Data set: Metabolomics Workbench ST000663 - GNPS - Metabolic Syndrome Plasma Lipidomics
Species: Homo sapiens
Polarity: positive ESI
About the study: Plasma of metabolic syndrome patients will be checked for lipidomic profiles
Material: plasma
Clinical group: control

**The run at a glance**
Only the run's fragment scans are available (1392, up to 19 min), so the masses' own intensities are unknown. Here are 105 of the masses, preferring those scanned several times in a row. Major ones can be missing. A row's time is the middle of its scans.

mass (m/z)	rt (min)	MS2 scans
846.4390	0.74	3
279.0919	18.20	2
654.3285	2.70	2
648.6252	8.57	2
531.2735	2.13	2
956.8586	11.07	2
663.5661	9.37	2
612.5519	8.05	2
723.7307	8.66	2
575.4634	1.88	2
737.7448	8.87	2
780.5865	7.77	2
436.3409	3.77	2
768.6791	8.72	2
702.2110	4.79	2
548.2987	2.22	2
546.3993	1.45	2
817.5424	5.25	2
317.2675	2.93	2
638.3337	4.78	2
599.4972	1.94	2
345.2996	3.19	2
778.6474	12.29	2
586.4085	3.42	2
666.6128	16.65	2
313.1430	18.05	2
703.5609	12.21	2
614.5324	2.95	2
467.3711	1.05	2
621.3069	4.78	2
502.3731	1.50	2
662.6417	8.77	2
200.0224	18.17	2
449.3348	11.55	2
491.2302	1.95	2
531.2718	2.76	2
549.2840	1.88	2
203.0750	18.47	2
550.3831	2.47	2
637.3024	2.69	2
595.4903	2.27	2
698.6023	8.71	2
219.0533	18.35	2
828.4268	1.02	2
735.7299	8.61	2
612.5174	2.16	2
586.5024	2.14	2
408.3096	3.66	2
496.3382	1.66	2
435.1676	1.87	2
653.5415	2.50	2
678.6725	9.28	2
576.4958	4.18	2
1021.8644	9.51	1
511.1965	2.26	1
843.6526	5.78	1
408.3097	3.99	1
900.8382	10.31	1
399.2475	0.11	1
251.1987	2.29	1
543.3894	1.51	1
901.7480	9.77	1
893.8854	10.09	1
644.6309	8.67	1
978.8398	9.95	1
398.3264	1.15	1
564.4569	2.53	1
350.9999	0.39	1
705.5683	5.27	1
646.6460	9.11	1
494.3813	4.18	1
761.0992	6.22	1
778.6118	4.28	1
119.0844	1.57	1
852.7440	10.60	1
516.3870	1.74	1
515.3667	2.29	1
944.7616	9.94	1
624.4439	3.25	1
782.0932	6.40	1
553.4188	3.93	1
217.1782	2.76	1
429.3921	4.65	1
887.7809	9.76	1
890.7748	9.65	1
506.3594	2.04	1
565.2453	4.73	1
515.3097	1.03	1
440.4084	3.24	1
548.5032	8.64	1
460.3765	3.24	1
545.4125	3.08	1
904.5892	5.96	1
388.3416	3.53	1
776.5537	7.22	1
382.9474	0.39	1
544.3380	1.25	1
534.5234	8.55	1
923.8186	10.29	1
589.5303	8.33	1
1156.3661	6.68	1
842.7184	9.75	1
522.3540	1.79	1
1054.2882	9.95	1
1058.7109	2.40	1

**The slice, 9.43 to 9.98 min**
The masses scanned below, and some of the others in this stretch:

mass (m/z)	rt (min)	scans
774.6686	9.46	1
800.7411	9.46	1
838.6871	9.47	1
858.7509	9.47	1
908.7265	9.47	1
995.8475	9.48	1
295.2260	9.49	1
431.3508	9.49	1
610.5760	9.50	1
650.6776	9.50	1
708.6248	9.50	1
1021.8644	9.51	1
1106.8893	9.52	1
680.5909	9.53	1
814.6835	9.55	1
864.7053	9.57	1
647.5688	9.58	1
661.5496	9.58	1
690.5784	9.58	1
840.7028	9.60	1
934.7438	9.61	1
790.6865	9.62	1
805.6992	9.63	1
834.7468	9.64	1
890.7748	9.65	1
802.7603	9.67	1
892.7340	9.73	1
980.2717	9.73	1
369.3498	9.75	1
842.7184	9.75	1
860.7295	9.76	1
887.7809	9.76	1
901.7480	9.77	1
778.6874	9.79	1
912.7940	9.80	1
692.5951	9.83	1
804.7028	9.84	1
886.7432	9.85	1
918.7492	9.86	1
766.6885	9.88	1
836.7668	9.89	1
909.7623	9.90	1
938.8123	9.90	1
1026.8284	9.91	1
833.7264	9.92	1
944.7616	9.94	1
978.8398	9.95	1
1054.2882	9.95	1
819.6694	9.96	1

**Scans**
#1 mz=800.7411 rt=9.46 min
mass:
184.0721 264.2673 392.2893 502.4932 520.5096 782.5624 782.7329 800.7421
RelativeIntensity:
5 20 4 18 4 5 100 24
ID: Ion formula probably C52H98NO4+. This scan alone may not settle the call.

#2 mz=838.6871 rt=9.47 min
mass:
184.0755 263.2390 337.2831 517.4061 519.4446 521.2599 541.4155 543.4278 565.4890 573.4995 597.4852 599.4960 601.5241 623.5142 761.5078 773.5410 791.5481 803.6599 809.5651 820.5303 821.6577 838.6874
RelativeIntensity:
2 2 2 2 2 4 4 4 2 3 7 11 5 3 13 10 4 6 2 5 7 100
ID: Ion formula probably C53H92NO6+.

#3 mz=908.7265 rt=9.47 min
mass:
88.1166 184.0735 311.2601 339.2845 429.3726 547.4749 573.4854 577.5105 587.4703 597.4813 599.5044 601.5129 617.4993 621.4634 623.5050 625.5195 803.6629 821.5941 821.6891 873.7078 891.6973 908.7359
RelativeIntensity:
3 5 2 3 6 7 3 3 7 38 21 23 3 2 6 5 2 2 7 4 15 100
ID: Composition C57H98NO7+; not identified further.

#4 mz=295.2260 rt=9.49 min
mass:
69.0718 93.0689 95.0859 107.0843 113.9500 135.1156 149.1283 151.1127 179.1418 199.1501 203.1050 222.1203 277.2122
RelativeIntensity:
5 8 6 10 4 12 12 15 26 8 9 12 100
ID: Composition C18H31O3+; not identified further. This scan alone may not settle the call.

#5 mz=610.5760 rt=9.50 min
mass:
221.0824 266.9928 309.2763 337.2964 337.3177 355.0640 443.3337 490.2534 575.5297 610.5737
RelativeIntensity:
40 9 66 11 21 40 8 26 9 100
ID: Ion formula probably C38H76NO4+.

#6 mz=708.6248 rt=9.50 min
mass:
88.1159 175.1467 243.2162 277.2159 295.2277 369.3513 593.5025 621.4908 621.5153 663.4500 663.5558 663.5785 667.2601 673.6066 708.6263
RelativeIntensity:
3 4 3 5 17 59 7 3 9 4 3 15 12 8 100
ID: Ion C47H82NO3+, likely [M+NH4]+ of C47H78O3; structure open. This scan alone may not settle the call. (p = 0.71).
Peak formulas, by exact mass: 277.2159 C18H29O2+; 295.2277 C18H31O3+; 369.3513 C27H45+; 708.6263 C47H82NO3+ precursor

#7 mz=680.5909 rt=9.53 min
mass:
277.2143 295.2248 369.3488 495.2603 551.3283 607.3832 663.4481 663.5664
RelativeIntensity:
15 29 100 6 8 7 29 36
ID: Composition C45H78NO3+; not identified further. This scan alone may not settle the call.

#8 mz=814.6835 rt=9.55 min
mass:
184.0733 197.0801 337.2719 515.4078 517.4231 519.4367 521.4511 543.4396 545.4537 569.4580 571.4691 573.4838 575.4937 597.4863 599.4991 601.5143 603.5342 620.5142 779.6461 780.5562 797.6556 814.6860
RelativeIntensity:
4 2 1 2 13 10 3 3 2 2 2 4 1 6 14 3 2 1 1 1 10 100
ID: Composition C51H92NO6+; not identified further.

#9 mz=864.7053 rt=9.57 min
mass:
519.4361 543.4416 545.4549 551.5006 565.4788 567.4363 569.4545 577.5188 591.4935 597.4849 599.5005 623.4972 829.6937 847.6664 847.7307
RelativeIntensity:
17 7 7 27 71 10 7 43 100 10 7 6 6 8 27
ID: Composition C55H94NO6+; not identified further.

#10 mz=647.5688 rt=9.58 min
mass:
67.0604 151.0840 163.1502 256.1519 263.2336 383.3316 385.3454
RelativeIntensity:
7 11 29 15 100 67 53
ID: Ion formula probably C40H75N2O4+. (p = 0.66).
Peak formulas, by exact mass: 263.2336 C13H31N2O3+; 385.3454 C27H45O+

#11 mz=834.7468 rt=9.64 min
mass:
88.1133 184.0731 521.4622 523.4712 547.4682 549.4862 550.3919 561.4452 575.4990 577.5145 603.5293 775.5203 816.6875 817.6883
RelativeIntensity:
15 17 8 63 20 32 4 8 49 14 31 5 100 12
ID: Composition C52H100NO6+; not identified further. This scan alone may not settle the call.

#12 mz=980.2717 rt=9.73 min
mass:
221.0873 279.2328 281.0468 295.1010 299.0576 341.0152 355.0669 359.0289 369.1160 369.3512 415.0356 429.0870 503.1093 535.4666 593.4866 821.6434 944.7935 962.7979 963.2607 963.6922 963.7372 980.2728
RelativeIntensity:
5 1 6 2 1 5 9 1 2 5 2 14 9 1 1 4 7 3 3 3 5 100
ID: Likely siloxane background ion. (p = 0.95)

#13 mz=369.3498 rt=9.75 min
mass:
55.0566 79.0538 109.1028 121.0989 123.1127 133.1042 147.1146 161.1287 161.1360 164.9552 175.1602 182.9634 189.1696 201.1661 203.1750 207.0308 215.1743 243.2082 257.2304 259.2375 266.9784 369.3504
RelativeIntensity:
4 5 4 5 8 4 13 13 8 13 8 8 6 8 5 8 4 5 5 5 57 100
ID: Composition C27H45+; not identified further. This scan alone may not settle the call.

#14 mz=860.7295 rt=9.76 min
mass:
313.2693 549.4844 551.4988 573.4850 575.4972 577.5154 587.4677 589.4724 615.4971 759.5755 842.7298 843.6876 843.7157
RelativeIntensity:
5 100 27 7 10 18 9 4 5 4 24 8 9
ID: Ion C53H98NO7+, likely [M+NH4]+ of C53H94O7; structure open. (p = 0.94).
Peak formulas, by exact mass: 549.4844 C35H65O4+; 573.4850 C37H65O4+; 577.5154 C37H69O4+; 587.4677 C37H63O5+; 615.4971 C39H67O5+

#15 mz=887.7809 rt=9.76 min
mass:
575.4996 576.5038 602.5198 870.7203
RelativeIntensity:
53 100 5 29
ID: Composition C56H104NO6+; not identified further. The selected precursor is its M+1 isotope peak.

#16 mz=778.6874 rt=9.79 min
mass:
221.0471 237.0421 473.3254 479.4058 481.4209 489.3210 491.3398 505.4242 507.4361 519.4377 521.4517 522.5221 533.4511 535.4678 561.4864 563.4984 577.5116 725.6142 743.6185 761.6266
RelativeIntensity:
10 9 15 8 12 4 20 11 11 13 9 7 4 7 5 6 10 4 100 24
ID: Composition C48H92NO6+; not identified further. This scan alone may not settle the call. Some main peaks are unassigned, so the spectrum may be mixed.

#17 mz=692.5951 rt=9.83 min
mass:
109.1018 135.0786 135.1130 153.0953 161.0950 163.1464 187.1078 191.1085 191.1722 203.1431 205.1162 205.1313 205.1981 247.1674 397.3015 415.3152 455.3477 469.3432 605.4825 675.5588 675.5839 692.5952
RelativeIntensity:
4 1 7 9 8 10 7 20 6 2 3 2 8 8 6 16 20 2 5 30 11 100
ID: Ion formula probably C46H78NO3+. This scan alone may not settle the call.

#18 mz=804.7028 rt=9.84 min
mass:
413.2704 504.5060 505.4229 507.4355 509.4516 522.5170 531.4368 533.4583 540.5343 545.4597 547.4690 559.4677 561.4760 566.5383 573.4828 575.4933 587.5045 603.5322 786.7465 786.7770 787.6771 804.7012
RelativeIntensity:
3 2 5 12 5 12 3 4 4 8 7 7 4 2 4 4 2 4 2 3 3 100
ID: The ion is best explained as C50H94NO6+.
Peak formulas, by exact mass: 413.2704 C26H37O4+; 505.4229 C32H57O4+; 522.5170 C38H66+•; 533.4583 C34H61O4+; 540.5343 C34H70NO3+; 545.4597 C35H61O4+; 547.4690 C35H63O4+; 561.4760 C35H63NO4+•; 575.4933 C36H65NO4+•; 587.5045 C38H67O4+; 603.5322 C39H71O4+; 787.6771 C50H91O6+ loss of NH3; 804.7012 C50H94NO6+ precursor

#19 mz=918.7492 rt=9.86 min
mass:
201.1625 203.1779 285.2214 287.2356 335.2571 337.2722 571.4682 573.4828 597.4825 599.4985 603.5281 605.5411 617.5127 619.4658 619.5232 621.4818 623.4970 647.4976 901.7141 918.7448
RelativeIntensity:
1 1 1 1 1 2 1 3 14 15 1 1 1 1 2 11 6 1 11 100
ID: Precursor ion composition C59H100NO6+; no structure assigned.
Peak formulas, by exact mass: 201.1625 C15H21+; 285.2214 C20H29O+; 287.2356 C20H31O+; 335.2571 C21H35O3+; 337.2722 C21H37O3+; 617.5127 C39H69O5+; 918.7448 C59H100NO6+ precursor

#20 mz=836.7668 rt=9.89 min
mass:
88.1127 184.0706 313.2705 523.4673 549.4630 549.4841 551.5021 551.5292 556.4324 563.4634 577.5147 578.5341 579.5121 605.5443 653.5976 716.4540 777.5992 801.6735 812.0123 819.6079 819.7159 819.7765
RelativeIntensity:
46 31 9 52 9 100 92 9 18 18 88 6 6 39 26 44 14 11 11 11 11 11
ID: Precursor ion composition C52H102NO6+; no structure assigned.
Peak formulas, by exact mass: 88.1127 C5H14N+; 549.4841 C35H65O4+; 551.5021 C35H67O4+

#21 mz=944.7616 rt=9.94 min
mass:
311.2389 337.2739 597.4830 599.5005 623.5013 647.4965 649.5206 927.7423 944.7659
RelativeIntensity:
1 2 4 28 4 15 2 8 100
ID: Ion formula probably C61H102NO6+.
Peak formulas, by exact mass: 311.2389 C22H31O+; 337.2739 C21H37O3+; 599.5005 C39H67O4+; 623.5013 C41H67O4+; 649.5206 C43H69O4+; 927.7423 C61H99O6+ loss of NH3; 944.7659 C61H102NO6+ precursor

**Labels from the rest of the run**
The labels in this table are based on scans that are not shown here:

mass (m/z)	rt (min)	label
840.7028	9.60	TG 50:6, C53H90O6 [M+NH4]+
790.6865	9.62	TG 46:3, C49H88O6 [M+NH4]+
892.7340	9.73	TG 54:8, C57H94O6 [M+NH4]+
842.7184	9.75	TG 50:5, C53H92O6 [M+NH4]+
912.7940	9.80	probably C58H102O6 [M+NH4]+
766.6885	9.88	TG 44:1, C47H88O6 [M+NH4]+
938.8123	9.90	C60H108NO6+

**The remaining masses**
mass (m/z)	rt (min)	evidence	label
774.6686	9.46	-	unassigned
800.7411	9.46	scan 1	tentatively C52H98NO4+
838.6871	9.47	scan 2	tentatively C53H92NO6+
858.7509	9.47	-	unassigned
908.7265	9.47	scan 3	probably C57H98NO7+
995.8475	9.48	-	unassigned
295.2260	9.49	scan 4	probably C18H31O3+
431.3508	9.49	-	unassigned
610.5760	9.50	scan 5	tentatively C38H76NO4+
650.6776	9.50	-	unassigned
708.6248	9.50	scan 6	probably C47H78O3 [M+NH4]+
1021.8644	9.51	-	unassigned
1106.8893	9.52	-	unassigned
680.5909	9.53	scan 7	probably C45H78NO3+
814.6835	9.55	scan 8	probably C51H92NO6+
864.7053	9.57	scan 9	probably C55H94NO6+
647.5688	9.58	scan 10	tentatively C40H75N2O4+
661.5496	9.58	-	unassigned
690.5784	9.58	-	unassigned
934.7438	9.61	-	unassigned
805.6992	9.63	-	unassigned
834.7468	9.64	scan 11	probably C52H100NO6+
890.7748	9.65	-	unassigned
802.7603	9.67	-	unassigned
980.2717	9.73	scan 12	probably a siloxane background ion
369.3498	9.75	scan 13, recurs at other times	probably C27H45+ (perhaps background, or a peak's tail)
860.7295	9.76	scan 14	probably C53H94O7 [M+NH4]+
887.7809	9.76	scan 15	perhaps an isotope peak of C56H104NO6+
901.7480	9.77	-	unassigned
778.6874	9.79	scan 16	probably C48H92NO6+ (the spectrum may be mixed)
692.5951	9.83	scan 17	tentatively C46H78NO3+
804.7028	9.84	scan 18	C50H94NO6+
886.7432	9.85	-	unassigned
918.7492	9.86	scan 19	C59H100NO6+
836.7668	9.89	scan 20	C52H102NO6+
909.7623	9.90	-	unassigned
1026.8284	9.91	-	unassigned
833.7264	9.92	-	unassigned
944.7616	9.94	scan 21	tentatively C61H102NO6+
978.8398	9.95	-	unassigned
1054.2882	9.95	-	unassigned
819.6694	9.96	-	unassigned